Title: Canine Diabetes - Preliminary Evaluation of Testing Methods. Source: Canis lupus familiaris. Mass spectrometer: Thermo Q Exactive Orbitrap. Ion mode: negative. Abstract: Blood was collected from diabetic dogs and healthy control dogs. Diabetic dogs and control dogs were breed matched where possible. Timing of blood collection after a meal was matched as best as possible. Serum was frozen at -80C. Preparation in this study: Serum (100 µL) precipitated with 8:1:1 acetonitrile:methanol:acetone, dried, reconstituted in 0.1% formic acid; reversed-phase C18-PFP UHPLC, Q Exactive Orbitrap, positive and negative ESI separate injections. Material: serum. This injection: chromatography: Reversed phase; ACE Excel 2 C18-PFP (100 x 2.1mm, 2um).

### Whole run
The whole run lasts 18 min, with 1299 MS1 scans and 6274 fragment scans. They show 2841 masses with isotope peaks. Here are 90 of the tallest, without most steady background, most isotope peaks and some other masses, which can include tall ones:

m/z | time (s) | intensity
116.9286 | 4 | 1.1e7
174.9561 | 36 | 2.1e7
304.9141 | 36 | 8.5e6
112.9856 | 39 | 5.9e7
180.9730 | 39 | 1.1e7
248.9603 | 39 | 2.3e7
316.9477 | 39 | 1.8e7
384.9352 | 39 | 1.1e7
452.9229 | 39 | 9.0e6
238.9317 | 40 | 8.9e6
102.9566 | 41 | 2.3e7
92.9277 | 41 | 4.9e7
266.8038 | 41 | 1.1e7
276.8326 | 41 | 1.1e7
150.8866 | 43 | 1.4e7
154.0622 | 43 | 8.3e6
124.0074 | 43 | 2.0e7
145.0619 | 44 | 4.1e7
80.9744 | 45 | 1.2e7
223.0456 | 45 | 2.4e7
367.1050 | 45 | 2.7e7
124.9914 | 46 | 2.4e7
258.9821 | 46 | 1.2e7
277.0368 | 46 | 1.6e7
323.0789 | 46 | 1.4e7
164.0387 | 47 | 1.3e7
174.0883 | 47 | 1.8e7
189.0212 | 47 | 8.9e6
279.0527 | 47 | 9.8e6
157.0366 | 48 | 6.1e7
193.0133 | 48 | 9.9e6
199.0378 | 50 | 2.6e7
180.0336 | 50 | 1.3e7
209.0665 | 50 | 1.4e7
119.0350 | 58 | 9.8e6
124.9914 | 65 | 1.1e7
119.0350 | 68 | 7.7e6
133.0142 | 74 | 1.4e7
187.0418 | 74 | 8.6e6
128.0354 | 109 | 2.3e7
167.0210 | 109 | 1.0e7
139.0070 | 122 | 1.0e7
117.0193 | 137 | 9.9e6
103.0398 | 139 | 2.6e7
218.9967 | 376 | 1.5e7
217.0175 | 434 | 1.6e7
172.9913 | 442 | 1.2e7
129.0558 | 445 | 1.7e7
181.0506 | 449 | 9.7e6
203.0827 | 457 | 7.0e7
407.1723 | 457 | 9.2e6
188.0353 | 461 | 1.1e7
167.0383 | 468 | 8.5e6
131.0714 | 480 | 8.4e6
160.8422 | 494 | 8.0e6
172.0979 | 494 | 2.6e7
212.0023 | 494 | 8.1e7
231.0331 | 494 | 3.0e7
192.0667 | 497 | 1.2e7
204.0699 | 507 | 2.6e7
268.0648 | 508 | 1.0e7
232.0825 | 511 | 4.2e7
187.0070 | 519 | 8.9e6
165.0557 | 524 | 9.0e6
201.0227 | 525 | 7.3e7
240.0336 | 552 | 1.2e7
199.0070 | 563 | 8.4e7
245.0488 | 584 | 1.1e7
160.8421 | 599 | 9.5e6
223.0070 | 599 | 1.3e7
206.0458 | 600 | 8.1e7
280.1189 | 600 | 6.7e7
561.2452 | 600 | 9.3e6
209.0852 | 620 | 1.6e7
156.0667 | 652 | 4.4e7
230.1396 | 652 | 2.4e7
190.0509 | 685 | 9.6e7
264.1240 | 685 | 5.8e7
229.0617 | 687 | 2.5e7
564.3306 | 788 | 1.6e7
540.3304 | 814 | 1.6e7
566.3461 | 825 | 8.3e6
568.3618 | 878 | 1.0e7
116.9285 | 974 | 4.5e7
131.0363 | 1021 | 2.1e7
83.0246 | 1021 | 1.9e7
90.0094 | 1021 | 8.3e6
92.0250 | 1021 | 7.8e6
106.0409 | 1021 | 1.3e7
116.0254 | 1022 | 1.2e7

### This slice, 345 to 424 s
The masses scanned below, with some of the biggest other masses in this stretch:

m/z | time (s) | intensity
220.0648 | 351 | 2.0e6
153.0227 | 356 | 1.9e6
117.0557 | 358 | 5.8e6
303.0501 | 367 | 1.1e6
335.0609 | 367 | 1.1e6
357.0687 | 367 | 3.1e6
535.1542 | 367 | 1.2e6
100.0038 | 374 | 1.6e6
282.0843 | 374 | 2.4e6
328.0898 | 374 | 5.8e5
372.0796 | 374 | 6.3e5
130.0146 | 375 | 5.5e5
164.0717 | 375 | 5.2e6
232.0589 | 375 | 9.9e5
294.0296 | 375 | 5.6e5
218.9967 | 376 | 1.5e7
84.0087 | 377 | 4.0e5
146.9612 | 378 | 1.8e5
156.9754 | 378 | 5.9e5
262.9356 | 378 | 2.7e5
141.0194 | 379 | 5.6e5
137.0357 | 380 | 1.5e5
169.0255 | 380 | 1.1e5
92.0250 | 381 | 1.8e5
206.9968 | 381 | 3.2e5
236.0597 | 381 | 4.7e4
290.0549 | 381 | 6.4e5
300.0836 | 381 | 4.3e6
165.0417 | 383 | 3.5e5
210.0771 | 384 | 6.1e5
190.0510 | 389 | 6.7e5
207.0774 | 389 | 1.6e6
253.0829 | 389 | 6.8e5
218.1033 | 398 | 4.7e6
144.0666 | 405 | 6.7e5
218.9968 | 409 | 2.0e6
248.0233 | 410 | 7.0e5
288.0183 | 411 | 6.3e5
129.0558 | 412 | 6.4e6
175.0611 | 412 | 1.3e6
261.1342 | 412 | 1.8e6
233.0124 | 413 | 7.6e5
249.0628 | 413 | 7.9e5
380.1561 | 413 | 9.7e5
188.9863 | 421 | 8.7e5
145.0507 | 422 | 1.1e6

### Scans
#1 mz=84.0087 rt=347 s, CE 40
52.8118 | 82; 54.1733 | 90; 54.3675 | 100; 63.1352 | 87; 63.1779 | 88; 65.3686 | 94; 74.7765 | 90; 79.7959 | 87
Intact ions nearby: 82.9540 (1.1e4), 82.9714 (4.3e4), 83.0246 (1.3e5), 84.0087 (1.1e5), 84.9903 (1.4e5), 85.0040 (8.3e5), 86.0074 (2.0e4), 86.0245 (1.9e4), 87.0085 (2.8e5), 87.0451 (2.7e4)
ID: Best ion formula, uncertain: C3H2NO2-. This ion alone may not settle the call.

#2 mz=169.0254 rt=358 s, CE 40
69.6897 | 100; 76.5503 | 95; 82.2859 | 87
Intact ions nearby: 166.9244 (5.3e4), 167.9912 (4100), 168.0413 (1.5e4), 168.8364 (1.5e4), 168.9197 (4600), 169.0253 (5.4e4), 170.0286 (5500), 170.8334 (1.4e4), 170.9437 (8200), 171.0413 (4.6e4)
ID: Best ion formula, uncertain: C6H5N2O4-. A better scan would help confirm this. Much of the strong signal is not assigned to this ion.

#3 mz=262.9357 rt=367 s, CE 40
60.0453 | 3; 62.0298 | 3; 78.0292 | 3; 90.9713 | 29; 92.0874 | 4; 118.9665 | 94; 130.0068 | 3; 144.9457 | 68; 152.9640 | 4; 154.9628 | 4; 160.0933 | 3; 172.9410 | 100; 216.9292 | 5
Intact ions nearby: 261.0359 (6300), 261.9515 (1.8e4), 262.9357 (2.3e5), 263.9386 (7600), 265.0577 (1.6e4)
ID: Likely inorganic or metal-containing ion. Estimated probability 0.80.

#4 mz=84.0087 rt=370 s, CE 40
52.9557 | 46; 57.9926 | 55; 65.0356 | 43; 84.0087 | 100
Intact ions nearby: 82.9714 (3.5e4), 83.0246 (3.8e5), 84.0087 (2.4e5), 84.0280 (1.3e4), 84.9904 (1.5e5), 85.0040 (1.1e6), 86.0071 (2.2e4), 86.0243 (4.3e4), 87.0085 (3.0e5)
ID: Best ion formula, uncertain: C3H2NO2-. This ion alone may not settle the call.

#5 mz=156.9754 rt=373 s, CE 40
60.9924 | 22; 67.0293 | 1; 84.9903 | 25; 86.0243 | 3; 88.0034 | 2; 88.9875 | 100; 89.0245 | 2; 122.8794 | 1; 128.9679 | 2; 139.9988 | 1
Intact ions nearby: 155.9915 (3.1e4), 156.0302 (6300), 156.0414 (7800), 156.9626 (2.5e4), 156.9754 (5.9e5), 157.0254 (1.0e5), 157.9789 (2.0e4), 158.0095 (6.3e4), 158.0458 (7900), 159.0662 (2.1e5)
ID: Probably not a sample metabolite as such: magnesium adduct ion, MgC5H2O3Na-. Estimated probability 0.51.

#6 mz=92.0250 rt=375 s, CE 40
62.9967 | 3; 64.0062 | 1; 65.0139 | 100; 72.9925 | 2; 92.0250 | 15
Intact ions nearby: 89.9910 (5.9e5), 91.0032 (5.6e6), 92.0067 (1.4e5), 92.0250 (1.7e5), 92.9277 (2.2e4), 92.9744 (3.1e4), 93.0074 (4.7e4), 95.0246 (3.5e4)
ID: Likely formula C4H3N3 ([M-H]-, ion C4H2N3-). Estimated probability 0.92. Class: Organonitrogen compounds. A better scan would help confirm this.
Assigned peaks: 92.0250 C4H2N3- precursor | 65.0139 C3HN2- (loss of HCN)
Candidates for C4H3N3 [M-H]-, with the chance of each: 43% 2-(aminomethylidene)propanedinitrile, N#CC(C#N)=CN | 4% 2-aminobut-2-enedinitrile, N#CC=C(N)C#N | 3% 1H-pyrazole-4-carbonitrile, N#Cc1cn[nH]c1 | 50% not listed

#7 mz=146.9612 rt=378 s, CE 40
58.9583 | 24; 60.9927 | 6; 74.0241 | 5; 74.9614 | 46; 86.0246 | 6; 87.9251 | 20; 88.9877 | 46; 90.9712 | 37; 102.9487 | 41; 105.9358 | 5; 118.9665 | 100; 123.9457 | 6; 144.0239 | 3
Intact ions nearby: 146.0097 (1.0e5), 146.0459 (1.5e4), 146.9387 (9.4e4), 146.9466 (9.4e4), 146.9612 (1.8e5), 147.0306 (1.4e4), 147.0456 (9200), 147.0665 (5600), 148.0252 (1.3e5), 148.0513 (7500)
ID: Likely inorganic or metal-containing ion. Estimated probability 0.80. The spectrum may be mixed.

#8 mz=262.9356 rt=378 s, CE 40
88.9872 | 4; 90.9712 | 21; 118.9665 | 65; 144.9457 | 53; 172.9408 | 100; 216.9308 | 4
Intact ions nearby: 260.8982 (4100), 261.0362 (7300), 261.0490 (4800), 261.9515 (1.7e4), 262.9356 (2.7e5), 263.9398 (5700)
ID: Likely inorganic or metal-containing ion. Estimated probability 0.80.

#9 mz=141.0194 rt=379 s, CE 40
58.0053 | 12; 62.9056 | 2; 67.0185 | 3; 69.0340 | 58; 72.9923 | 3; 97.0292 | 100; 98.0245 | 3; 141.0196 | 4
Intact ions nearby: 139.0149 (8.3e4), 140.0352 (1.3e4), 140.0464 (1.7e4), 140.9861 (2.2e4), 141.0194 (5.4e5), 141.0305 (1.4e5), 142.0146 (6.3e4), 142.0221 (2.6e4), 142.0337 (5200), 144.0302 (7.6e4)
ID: Likely formula C6H6O4 ([M-H]-, ion C6H5O4-). Estimated probability 0.98.
Assigned peaks: 141.0196 C6H5O4- precursor | 97.0292 C5H5O2- (loss of CO2) | 69.0340 C4H5O- (loss of C2O3)
Candidates for C6H6O4 [M-H]-, with the chance of each: 12% 4-hydroxymuconic semialdehyde, O=CC=C(O)C=CC(=O)O | 10% 5-hydroxymethyl-2-furancarboxylic acid, O=C(O)c1ccc(CO)o1 | 4% 2-hydroxy-6-oxohexa-2,4-dienoic acid, O=CC=CC=C(O)C(=O)O | 4% cis,cis-muconic acid, O=C(O)C=CC=CC(=O)O | 70% not listed

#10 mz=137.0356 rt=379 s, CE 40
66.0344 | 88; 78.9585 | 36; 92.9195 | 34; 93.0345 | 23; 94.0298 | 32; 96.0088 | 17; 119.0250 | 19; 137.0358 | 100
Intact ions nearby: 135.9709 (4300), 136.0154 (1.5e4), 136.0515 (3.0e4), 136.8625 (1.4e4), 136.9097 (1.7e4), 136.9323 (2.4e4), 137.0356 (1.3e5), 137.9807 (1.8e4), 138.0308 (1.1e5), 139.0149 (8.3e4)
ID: Composition C6H5N2O2-; not identified further. Estimated probability 0.98.
Assigned peaks: 137.0358 C6H5N2O2- precursor | 96.0088 C4H2NO2- (loss of C2H3N) | 94.0298 C5H4NO- (loss of HNCO) | 66.0344 C4H4N- (loss of C2HNO2)

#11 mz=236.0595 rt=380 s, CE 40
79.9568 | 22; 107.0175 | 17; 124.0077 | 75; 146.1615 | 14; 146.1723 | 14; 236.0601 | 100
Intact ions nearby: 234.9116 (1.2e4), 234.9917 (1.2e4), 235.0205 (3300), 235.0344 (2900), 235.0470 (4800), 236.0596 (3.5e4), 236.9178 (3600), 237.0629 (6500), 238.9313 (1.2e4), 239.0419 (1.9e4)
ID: Best ion formula, uncertain: C8H14NO5S-. Estimated probability 0.51.
Assigned peaks: 236.0601 C8H14NO5S- precursor | 124.0077 C2H6NO3S- (loss of C6H8O2) | 107.0175 C3H7O2S- (loss of C5H7NO3)

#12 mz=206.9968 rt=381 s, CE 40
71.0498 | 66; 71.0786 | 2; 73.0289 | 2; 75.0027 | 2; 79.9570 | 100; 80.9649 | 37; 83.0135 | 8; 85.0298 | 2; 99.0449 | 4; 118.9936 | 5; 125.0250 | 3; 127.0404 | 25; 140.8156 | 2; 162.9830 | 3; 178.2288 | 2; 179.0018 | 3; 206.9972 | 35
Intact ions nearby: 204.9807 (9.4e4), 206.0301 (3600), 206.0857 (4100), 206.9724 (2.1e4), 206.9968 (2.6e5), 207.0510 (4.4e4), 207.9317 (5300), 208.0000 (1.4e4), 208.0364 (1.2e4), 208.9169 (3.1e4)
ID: Likely formula C6H8O6S ([M-H]-, ion C6H7O6S-). Estimated probability 0.98.
Assigned peaks: 206.9972 C6H7O6S- precursor | 127.0404 C6H7O3- (loss of SO3) | 83.0135 C4H3O2- (loss of C2H4O4S) | 80.9649 HO3S- (loss of C6H6O3) | 71.0498 C4H7O- (loss of C2O5S)
Candidates for C6H8O6S [M-H]-, with the chance of each: 34% furaneol sulfate, CC1=C(OS(=O)(=O)O)C(=O)C(C)O1 | 5% 4.5-Dimethyl-3-hydroxy-2,5-dihydrofuran-2-one sulfate, CC1=C(OS(=O)(=O)O)C(=O)OC1C | 61% not listed

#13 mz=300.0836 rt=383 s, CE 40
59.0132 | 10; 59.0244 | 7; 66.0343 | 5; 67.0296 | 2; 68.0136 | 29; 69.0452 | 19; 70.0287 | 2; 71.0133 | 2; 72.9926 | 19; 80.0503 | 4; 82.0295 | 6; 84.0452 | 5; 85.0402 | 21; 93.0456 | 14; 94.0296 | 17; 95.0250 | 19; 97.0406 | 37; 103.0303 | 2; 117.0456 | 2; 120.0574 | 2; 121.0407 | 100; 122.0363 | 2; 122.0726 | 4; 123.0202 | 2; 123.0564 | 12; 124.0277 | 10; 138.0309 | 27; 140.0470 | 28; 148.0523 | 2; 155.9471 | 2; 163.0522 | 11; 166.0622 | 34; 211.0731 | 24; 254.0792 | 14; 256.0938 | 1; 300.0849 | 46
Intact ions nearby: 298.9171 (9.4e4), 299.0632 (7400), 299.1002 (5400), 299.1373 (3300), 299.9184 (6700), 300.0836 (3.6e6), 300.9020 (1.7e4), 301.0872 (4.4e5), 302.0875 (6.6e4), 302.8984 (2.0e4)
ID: Composition C11H14N3O7-; not identified further. Estimated probability 0.97.
Assigned peaks: 300.0849 C11H14N3O7- precursor | 254.0792 C10H12N3O5- (loss of CH2O2) | 211.0731 C9H11N2O4- (loss of C2H3NO3) | 166.0622 C7H8N3O2- (loss of C4H6O5) | 163.0522 C8H7N2O2- (loss of C3H7NO5) | 140.0470 C5H6N3O2- (loss of C6H8O5) | 138.0309 C5H4N3O2- (loss of C6H10O5) | 123.0564 C6H7N2O- (loss of C5H7NO6) | 122.0726 C6H8N3- (loss of C5H6O7) | 121.0407 C6H5N2O- (loss of C5H9NO6) | 97.0406 C4H5N2O- | 95.0250 C4H3N2O- | 94.0296 C5H4NO- | 93.0456 C5H5N2- | 85.0402 C3H5N2O- | 84.0452 C4H6NO- | 82.0295 C4H4NO- | 80.0503 C5H6N- | 72.9926 C2HO3- | 69.0452 C3H5N2- | 68.0136 C3H2NO- | 66.0343 C4H4N- | 59.0132 C2H3O2-

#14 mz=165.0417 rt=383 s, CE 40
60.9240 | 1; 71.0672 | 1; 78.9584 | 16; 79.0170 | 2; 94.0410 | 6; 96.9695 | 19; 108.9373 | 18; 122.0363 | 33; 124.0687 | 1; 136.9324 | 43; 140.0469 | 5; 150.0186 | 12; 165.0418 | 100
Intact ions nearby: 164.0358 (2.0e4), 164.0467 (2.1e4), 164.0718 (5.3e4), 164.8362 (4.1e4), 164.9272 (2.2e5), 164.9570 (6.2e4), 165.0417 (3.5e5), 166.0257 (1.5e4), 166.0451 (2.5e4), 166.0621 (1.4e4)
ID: Likely formula C6H6N4O2 ([M-H]-, ion C6H5N4O2-).

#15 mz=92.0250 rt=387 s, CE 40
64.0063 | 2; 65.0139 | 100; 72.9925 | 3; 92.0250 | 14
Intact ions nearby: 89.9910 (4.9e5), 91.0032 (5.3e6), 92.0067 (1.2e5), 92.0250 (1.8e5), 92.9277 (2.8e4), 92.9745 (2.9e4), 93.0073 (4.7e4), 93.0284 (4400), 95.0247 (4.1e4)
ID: Likely formula C4H3N3 ([M-H]-, ion C4H2N3-). Estimated probability 0.93. Class: Organonitrogen compounds. A better scan would help confirm this.
Assigned peaks: 92.0250 C4H2N3- precursor | 65.0139 C3HN2- (loss of HCN)
Candidates for C4H3N3 [M-H]-, with the chance of each: 43% 2-(aminomethylidene)propanedinitrile, N#CC(C#N)=CN | 4% 2-aminobut-2-enedinitrile, N#CC=C(N)C#N | 3% 1H-pyrazole-4-carbonitrile, N#Cc1cn[nH]c1 | 50% not listed

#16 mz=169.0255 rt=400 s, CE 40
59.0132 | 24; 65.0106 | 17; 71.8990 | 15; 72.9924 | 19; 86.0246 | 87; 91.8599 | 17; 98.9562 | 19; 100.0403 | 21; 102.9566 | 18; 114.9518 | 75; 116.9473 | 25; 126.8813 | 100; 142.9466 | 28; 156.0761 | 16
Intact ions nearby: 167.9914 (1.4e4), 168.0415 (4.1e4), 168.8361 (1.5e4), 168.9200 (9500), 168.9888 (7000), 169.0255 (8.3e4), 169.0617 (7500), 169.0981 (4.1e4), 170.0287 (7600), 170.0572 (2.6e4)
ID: Best ion formula, uncertain: C6H5N2O4-. A better scan would help confirm this. Much of the strong signal is not assigned to this ion. The spectrum may be mixed.

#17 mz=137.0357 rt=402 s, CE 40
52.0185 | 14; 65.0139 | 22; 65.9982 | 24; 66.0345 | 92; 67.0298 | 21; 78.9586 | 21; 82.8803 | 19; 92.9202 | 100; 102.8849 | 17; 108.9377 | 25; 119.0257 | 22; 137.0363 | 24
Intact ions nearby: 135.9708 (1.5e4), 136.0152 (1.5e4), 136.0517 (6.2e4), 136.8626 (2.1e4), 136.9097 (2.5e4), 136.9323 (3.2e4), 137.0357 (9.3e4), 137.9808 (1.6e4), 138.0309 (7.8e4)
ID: Composition C6H5N2O2-; not identified further. Estimated probability 0.98. The spectrum may be mixed.
Assigned peaks: 137.0363 C6H5N2O2- precursor | 67.0298 C3H3N2- (loss of C3H2O2) | 66.0345 C4H4N- (loss of C2HNO2) | 65.9982 C3NO- (loss of C3H5NO) | 65.0139 C3HN2- (loss of C3H4O2) | 52.0185 C3H2N- (loss of C3H3NO2)

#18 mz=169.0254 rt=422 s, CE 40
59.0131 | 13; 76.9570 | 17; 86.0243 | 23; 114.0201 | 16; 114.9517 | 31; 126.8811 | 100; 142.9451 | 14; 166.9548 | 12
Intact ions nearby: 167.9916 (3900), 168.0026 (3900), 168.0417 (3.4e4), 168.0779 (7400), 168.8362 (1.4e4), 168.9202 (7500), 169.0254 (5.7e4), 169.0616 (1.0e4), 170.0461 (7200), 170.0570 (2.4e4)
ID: Formula: undetermined. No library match.

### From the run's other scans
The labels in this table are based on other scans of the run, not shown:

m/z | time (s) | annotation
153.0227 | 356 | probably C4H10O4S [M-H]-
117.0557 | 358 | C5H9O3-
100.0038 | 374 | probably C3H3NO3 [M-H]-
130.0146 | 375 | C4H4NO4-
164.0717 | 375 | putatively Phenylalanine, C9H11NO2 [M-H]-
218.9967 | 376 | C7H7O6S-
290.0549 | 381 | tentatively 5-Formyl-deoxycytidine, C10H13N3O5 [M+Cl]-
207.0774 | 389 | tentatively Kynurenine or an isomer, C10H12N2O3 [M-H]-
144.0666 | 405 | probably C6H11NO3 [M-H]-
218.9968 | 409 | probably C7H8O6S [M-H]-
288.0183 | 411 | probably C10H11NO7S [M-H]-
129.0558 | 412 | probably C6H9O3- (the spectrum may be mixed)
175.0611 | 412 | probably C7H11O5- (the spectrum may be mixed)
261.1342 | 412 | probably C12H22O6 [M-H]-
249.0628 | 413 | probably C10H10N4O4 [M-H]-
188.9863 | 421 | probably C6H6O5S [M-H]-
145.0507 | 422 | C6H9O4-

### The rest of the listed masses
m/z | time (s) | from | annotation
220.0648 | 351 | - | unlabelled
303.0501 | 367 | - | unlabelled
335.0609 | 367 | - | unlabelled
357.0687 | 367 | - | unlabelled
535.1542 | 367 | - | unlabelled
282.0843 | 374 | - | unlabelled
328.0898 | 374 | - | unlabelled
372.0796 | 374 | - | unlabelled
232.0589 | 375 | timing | probably [M-H+HCOONa]- of the molecule that gives 164.0717 (putatively Phenylalanine)
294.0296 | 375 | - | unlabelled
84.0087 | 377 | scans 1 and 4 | tentatively C3H2NO2-
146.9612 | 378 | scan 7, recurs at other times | probably an inorganic or metal-containing ion (perhaps background, or a peak's tail)
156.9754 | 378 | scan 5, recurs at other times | probably a magnesium adduct ion (perhaps background, or a peak's tail)
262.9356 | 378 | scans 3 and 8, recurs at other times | probably an inorganic or metal-containing ion (perhaps background, or a peak's tail)
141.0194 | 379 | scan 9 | probably C6H6O4 [M-H]-
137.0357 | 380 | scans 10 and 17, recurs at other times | C6H5N2O2- (perhaps background, or a peak's tail)
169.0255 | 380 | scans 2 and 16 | tentatively C6H5N2O4- (the spectrum may be mixed)
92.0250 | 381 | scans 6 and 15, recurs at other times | probably C4H3N3 [M-H]- (perhaps background, or a peak's tail)
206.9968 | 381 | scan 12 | probably C6H8O6S [M-H]-
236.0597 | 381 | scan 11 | tentatively C8H14NO5S-
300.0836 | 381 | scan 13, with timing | probably [M+HCOO]- of the molecule that gives 290.0549 (tentatively 5-Formyl-deoxycytidine)
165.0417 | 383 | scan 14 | probably C6H6N4O2 [M-H]-
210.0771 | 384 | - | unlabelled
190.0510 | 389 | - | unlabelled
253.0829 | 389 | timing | probably [M+HCOO]- of the molecule that gives 207.0774 (tentatively Kynurenine or an isomer)
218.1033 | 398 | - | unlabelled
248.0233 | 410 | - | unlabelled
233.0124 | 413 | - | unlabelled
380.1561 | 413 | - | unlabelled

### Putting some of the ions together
- At 375 s, 2 masses probably come from one molecule, putatively Phenylalanine (C9H11NO2): 164.0717 [M-H]- and 232.0589 [M-H+HCOONa]-.
- At 381 s, 2 masses probably come from one molecule, tentatively 5-Formyl-deoxycytidine (C10H13N3O5): 290.0549 [M+Cl]- and 300.0836 [M+HCOO]-.
- At 389 s, 2 masses probably come from one molecule, tentatively Kynurenine or an isomer (C10H12N2O3): 207.0774 [M-H]- and 253.0829 [M+HCOO]-.